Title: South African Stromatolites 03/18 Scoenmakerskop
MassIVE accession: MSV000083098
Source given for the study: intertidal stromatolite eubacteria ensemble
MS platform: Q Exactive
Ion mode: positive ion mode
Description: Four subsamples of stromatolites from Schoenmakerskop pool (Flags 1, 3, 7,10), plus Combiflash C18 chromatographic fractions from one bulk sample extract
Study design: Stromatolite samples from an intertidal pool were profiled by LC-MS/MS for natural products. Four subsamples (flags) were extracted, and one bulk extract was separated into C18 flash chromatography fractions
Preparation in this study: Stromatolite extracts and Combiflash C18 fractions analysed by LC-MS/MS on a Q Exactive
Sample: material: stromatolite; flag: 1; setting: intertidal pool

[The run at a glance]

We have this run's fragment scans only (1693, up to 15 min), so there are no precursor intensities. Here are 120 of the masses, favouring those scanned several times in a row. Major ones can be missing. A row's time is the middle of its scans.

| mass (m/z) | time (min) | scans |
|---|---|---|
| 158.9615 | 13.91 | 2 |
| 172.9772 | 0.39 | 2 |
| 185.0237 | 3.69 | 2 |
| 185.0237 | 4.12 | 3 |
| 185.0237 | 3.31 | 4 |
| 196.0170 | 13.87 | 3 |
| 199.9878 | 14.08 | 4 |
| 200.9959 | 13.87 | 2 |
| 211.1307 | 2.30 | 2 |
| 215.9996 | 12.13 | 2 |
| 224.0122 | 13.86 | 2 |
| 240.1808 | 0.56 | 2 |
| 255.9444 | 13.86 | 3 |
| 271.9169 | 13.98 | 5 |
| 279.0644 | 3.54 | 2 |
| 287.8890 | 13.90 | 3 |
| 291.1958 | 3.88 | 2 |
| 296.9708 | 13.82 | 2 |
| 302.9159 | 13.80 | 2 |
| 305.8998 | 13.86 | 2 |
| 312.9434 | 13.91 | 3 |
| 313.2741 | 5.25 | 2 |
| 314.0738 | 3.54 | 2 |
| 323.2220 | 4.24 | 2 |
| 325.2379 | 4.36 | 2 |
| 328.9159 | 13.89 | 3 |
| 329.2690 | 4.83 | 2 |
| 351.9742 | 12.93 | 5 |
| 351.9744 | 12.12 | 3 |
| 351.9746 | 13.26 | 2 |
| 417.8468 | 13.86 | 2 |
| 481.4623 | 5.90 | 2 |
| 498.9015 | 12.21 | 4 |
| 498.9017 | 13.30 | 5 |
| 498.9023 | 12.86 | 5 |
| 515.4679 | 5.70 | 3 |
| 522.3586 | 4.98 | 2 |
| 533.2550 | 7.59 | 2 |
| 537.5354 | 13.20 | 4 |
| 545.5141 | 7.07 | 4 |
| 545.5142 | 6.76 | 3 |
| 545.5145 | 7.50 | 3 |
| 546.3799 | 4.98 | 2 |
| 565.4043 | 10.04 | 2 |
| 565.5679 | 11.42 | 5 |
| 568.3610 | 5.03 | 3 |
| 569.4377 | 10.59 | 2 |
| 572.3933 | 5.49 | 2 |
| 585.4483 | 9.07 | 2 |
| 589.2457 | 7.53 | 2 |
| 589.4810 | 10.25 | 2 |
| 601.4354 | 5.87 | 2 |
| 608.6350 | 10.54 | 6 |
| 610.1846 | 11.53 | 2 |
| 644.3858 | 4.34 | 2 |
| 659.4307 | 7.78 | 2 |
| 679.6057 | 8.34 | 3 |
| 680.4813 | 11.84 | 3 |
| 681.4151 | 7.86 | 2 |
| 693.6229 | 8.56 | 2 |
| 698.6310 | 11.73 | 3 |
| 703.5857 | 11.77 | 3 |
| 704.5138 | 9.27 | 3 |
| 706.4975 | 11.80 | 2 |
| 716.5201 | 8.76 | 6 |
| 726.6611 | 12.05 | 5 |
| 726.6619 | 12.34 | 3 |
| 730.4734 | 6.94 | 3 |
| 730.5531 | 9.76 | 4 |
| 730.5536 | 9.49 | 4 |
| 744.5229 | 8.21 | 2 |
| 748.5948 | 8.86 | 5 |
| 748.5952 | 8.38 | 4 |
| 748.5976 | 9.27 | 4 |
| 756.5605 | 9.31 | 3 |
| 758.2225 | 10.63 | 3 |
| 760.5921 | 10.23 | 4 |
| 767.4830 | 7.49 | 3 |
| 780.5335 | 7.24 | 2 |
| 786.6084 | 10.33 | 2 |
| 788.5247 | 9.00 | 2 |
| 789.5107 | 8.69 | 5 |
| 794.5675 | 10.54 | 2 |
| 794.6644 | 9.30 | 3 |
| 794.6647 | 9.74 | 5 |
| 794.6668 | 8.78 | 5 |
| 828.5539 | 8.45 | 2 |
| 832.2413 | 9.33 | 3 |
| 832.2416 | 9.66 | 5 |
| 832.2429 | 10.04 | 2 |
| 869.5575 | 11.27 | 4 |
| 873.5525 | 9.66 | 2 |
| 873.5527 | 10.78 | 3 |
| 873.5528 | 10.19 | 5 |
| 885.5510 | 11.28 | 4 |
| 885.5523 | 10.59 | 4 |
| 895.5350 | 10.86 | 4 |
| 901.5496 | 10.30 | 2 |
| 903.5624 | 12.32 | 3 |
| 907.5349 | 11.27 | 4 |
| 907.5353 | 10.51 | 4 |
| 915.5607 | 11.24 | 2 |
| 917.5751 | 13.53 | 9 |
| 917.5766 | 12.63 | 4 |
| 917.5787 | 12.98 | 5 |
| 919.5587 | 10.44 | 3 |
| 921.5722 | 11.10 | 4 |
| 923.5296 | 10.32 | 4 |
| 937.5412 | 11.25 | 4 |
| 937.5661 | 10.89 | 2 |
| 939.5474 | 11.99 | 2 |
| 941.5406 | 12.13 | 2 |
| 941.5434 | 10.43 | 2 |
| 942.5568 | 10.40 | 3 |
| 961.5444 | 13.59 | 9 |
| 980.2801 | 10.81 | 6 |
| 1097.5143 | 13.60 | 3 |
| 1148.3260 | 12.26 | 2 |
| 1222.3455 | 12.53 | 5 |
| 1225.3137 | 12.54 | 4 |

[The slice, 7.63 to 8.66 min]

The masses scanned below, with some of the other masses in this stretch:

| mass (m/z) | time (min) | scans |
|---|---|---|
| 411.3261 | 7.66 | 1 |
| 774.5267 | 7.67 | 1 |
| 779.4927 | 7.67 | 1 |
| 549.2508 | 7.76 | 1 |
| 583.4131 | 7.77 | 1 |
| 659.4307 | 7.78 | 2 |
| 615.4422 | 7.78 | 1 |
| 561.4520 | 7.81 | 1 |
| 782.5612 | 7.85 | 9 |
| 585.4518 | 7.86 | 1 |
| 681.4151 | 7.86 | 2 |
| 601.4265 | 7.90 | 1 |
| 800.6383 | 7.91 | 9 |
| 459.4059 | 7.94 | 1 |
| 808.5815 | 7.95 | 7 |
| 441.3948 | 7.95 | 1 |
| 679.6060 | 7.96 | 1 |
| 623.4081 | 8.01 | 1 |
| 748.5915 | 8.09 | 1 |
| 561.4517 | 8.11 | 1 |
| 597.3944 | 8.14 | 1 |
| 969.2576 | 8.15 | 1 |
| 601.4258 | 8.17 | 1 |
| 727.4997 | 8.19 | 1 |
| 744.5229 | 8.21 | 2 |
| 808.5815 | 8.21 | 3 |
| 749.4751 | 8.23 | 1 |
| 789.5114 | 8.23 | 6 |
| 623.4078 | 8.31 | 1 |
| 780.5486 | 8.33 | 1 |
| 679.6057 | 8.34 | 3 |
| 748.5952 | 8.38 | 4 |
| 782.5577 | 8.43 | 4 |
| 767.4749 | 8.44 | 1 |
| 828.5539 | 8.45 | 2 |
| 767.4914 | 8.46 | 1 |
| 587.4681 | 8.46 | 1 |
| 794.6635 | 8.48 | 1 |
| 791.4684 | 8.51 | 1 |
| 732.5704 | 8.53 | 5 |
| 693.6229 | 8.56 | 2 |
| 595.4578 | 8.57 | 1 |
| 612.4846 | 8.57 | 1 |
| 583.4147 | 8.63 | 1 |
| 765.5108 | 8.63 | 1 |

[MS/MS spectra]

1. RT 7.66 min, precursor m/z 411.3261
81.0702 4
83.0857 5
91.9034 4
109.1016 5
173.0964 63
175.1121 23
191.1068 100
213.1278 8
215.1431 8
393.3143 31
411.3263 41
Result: The ion is C28H43O2+. Class: Steroids and steroid derivatives.

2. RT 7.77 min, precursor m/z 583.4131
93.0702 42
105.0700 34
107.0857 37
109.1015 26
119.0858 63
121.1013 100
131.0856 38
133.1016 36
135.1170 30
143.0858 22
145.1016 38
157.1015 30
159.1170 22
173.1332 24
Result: Level 3: related to the [M+H]+ ion of Astaxanthin, CC(C=CC=C(C)C=CC1C(C)C(=O)C(=O)CC1(C)C)=CC=CC=C(C)C=CC=C(C)C=CC1C(C)C(=O)C(=O)CC1(C)C, with +H2 -O (-13.9793 Da). (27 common, 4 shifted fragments) Ion C40H55O3+, neutral C40H54O3. The scaffold is a hypothesis.

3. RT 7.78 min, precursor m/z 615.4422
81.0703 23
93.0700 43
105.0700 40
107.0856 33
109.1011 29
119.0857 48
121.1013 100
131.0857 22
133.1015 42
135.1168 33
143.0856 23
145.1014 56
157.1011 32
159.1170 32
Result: Peaks explained: 145.1014 C11H13+, 121.1013 C9H13+, 119.0857 C9H11+. The ion is C41H59O4+.

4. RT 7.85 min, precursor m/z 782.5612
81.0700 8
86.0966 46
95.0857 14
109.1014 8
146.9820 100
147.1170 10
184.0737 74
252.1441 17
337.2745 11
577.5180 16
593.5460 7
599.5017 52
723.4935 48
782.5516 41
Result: Tentative composition C44H79NO8P+. What was isolated is the M+2 isotope of that ion.

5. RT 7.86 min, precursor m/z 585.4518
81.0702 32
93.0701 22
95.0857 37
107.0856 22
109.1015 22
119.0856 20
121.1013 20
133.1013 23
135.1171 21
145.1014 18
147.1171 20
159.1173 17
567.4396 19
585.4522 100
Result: The ion is C37H61O5+.

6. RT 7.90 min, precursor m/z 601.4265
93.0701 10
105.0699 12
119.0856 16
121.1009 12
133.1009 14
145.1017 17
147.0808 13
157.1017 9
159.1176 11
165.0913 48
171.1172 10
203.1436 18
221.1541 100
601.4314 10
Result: Fragments: 221.1541 C14H21O2+, 203.1436 C14H19O+, 165.0913 C10H13O2+, 145.1017 C11H13+, 133.1009 C10H13+, 119.0856 C9H11+. The ion is C40H57O4+.

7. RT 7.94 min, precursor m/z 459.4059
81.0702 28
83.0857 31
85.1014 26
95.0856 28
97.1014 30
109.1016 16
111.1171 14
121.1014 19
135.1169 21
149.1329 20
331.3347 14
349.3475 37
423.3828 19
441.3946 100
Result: Precursor loses H2O to 441.3946. Tentatively the lipid MG 24:0;O (C27H54O5, [M+H]+).

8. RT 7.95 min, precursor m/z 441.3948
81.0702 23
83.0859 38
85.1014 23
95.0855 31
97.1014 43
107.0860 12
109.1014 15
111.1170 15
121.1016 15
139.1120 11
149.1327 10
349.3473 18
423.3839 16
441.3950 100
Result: Comes out with scan 7, and together they fit one molecule, C27H54O5, as [M+H]+ there and [M+H-H2O]+ here. So this ion is probably C27H53O4+.

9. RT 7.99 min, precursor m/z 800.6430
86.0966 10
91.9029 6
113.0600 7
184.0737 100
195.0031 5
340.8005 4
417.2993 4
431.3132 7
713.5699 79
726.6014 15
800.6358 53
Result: By mass alone: 113.0600 C6H9O2+, 86.0966 C5H12N+.

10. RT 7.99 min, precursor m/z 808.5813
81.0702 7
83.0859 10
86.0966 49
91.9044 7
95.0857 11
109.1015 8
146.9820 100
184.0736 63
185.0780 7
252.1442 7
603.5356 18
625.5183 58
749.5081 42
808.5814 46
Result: Precursor loses C3H9N to 749.5081. C44H84NNaO8P+; most likely C44H84NO8P as [M+Na]+. No structure assigned. Class: Glycerophospholipids.

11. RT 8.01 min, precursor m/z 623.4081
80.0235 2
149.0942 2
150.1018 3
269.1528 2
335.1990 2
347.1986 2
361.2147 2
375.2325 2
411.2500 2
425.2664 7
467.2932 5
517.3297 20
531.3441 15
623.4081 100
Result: C40H56NaO4+; most likely C40H56O4 as [M+Na]+. No structure assigned. Class: Prenol lipids.
Possible structures for C40H56O4 [M+Na]+ (probability): violaxanthin, CC(C=CC=C(C)C=CC12OC1(C)CC(O)CC2(C)C)=CC=CC=C(C)C=CC=C(C)C=CC12OC1(C)CC(O)CC2(C)C 0.06; capsorubin, CC(C=CC=C(C)C=CC(=O)C1(C)CC(O)CC1(C)C)=CC=CC=C(C)C=CC=C(C)C=CC(=O)C1(C)CC(O)CC1(C)C 0.05; 9'-cis-neoxanthin, CC(C=C=C1C(C)(C)CC(O)CC1(C)O)=CC=CC(C)=CC=CC=C(C)C=CC=C(C)C=CC12OC1(C)CC(O)CC2(C)C 0.04; something else 0.85

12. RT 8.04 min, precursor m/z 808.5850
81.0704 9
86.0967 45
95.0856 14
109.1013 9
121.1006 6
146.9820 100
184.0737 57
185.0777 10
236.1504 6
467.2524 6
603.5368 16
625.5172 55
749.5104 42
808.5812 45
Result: Precursor loses C3H9N to 749.5104. Peaks explained: 146.9820 C2H5NaO4P+, 86.0967 C5H12N+. C44H84NNaO8P+; most likely C44H84NO8P as [M+Na]+. No structure assigned.

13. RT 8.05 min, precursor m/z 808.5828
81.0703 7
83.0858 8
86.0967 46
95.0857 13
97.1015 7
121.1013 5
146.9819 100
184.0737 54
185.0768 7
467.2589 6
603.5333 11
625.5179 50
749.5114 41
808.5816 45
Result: Precursor loses C3H9N to 749.5114. C44H84NNaO8P+; most likely C44H84NO8P as [M+Na]+. No structure assigned.

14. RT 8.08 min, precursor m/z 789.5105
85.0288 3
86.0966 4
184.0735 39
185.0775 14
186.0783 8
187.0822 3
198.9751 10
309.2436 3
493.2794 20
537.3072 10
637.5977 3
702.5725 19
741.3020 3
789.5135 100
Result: By mass alone: 86.0966 C5H12N+, 85.0288 C4H5O2+.

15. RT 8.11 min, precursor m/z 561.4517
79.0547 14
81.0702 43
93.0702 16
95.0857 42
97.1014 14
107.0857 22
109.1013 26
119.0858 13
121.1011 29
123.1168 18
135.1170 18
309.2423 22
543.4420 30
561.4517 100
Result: The ion is C35H61O5+. Class: Glycerolipids.

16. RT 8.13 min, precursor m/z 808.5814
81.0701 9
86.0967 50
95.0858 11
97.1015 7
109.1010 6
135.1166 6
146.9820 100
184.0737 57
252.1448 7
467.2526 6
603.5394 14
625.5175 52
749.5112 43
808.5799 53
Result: Fragment formulas: 749.5112 C41H75NaO8P+, 146.9820 C2H5NaO4P+, 97.1015 C7H13+, 95.0858 C7H11+, 86.0967 C5H12N+, 81.0701 C6H9+. C44H84NNaO8P+; most likely C44H84NO8P as [M+Na]+. No structure assigned.

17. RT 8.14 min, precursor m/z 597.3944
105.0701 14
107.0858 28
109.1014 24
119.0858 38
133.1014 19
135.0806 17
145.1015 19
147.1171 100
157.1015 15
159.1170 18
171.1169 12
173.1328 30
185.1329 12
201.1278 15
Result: Assigned product ions: 173.1328 C13H17+, 147.1171 C11H15+, 119.0858 C9H11+, 107.0858 C8H11+. The ion is C40H53O4+.

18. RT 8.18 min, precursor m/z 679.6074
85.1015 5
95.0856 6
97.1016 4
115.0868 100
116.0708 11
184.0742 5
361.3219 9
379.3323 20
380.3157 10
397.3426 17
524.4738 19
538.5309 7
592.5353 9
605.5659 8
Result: By mass alone: 116.0708 C5H10NO2+, 115.0868 C5H11N2O+, 95.0856 C7H11+.

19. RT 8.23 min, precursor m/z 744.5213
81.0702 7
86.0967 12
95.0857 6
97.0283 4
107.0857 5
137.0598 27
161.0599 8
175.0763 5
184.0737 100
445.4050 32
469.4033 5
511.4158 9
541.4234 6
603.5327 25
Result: By mass alone: 107.0857 C8H11+, 95.0857 C7H11+, 86.0967 C5H12N+, 81.0702 C6H9+. Formula candidates: C40H75NO9P+ 0.16.

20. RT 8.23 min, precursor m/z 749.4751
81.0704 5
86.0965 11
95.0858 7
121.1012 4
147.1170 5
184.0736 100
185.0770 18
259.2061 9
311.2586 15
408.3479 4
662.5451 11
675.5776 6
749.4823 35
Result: By mass alone: 147.1170 C11H15+, 95.0858 C7H11+, 86.0965 C5H12N+.

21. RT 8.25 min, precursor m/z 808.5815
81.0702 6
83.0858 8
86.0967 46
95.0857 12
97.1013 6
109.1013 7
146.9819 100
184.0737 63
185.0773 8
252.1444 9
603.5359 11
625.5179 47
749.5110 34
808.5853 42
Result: Precursor loses C3H9N to 749.5110. C44H84NNaO8P+; most likely C44H84NO8P as [M+Na]+. No structure assigned. Class: Glycerophospholipids.

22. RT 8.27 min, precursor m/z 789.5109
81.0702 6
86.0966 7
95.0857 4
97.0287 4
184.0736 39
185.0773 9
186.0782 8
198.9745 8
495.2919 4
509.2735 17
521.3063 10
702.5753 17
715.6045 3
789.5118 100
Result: By mass alone: 97.0287 C5H5O2+, 95.0857 C7H11+, 86.0966 C5H12N+, 81.0702 C6H9+.

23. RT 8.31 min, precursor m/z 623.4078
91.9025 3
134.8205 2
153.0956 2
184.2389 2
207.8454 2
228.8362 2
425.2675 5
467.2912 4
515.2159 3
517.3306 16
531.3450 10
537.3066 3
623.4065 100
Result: C40H56NaO4+; most likely C40H56O4 as [M+Na]+. No structure assigned. Another ion of the same compound would help confirm this.

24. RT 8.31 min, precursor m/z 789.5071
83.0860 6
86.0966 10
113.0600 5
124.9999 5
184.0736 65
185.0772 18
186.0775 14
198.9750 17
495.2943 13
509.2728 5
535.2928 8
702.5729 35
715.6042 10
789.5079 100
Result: By mass alone: 113.0600 C6H9O2+, 86.0966 C5H12N+, 83.0860 C6H11+.

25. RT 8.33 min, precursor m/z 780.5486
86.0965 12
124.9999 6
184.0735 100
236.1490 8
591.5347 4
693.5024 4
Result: Tentative composition C42H80NNaO8P+. Another ion of the same compound would help confirm this.

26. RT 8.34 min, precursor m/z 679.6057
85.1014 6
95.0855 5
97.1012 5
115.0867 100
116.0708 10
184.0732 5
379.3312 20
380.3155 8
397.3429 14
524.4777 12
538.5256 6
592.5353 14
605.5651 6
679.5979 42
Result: By mass alone: 116.0708 C5H10NO2+, 115.0867 C5H11N2O+, 85.1014 C6H13+.

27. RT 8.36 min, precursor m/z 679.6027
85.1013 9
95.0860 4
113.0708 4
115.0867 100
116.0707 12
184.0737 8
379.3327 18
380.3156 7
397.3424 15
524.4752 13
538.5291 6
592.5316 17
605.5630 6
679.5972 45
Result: C41H79N2O5+; most likely C41H78N2O5 as [M+H]+. No structure assigned. This scan alone may not settle the call.
Possible structures for C41H78N2O5 [M+H]+ (probability): CCCCCCCCC=CCCCCCCCC(=O)OC(CCCCCCCCCCCCCCC)CC(=O)NC(CCCN)C(=O)O (in silico) 0.06; CCCCCCCCC=CCCCCCCCC(=O)OC(CCCCCCCCC)CCCCCCCC(=O)NC(CCCN)C(=O)O 0.06; something else 0.88

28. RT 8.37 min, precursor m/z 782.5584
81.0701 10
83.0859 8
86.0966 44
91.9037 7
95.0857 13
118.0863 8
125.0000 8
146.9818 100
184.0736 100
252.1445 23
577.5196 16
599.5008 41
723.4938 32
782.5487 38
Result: By mass alone: 118.0863 C5H12NO2+, 95.0857 C7H11+, 86.0966 C5H12N+, 83.0859 C6H11+, 81.0701 C6H9+.

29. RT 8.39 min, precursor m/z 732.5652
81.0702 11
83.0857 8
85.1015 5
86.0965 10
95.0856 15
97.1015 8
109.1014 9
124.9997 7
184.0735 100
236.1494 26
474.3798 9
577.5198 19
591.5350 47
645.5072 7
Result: By mass alone: 109.1014 C8H13+, 95.0856 C7H11+, 86.0965 C5H12N+, 83.0857 C6H11+, 81.0702 C6H9+.

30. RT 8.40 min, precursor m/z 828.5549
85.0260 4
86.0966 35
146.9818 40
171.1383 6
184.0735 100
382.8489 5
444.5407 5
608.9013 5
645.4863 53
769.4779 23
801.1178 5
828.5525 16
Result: Tentative composition C46H80NNaO8P+. Class: Glycerophospholipids.

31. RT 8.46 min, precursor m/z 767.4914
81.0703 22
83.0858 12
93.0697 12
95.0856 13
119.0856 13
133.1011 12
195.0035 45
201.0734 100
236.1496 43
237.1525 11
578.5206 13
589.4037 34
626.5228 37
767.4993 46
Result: By mass alone: 119.0856 C9H11+, 95.0856 C7H11+, 93.0697 C7H9+, 83.0858 C6H11+, 81.0703 C6H9+.

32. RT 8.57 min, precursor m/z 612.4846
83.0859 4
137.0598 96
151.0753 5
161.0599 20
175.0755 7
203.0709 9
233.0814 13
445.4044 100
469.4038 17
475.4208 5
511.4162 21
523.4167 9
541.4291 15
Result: C35H66NO7+; most likely C35H62O7 as [M+NH4]+. No structure assigned.

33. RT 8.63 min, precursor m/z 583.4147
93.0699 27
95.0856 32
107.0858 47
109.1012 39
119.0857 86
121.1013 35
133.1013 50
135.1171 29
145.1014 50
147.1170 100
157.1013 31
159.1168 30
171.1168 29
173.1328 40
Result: Assigned product ions: 147.1170 C11H15+, 145.1014 C11H13+, 133.1013 C10H13+, 119.0857 C9H11+. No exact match. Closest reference: Astaxanthin, CC(C=CC=C(C)C=CC1C(C)C(=O)C(=O)CC1(C)C)=CC=CC=C(C)C=CC=C(C)C=CC1C(C)C(=O)C(=O)CC1(C)C ([M+H]+ 597.3938), shifted by -13.9793 (+H2 -O). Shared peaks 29, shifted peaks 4. Formula C40H54O3, [M+H]+. Likely change: a carbonyl reduced to CH2. The link is tentative.

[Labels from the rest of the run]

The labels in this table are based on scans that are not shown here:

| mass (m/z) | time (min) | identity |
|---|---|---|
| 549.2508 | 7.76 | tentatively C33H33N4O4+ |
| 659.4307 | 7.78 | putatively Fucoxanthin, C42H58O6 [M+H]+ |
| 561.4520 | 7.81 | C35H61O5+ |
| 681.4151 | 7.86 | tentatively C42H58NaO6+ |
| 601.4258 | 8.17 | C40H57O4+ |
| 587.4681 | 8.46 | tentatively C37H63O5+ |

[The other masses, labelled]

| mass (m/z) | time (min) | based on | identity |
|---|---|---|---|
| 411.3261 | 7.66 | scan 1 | C28H43O2+ |
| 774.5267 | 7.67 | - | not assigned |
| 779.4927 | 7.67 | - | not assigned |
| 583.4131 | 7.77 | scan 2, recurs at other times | probably C40H54O3 [M+H]+ (perhaps background, or a peak's tail) |
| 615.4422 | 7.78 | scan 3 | C41H59O4+ |
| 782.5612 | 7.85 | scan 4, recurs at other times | perhaps an isotope peak of C44H79NO8P+ (perhaps background, or a peak's tail) |
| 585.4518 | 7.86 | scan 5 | C37H61O5+ |
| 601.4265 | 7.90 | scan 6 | C40H57O4+ |
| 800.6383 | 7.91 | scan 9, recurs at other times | not assigned (perhaps background, or a peak's tail) |
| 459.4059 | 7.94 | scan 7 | tentatively MG 24:0;O, C27H54O5 [M+H]+ |
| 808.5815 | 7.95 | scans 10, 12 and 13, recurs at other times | probably C44H84NO8P [M+Na]+ (perhaps background, or a peak's tail) |
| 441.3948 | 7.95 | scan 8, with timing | probably [M+H-H2O]+ of the molecule that gives 459.4059 (tentatively MG 24:0;O) |
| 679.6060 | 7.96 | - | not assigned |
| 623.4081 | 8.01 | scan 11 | probably C40H56O4 [M+Na]+ |
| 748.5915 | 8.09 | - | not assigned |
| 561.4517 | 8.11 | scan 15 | C35H61O5+ |
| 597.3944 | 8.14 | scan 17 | C40H53O4+ |
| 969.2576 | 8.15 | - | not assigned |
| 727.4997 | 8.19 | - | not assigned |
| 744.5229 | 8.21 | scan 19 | not assigned |
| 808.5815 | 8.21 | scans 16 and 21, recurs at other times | probably C44H84NO8P [M+Na]+ (perhaps background, or a peak's tail) |
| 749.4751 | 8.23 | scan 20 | not assigned |
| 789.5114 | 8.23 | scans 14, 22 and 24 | not assigned |
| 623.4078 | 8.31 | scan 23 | probably C40H56O4 [M+Na]+ |
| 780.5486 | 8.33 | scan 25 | tentatively C42H80NNaO8P+ |
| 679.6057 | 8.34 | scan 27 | probably C41H78N2O5 [M+H]+ |
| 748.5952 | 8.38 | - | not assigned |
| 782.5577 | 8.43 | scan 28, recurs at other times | not assigned (perhaps background, or a peak's tail) |
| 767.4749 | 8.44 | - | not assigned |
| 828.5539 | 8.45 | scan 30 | tentatively C46H80NNaO8P+ |
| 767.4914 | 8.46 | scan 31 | not assigned |
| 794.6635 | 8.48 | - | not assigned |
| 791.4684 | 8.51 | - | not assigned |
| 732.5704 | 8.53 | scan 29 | not assigned |
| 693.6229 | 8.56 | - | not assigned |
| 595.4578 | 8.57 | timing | probably [M+H]+ of the molecule that gives 612.4846 (C35H62O7) |
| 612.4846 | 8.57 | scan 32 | probably C35H62O7 [M+NH4]+ |
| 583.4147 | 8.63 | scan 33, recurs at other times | probably C40H54O3 [M+H]+ (perhaps background, or a peak's tail) |
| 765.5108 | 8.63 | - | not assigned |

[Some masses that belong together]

- At 7.94 min, 2 masses probably come from one molecule, tentatively MG 24:0;O (C27H54O5): 459.4059 [M+H]+ and 441.3948 [M+H-H2O]+.
- At 8.57 min, 2 masses probably come from one molecule, C35H62O7: 612.4846 [M+NH4]+ and 595.4578 [M+H]+.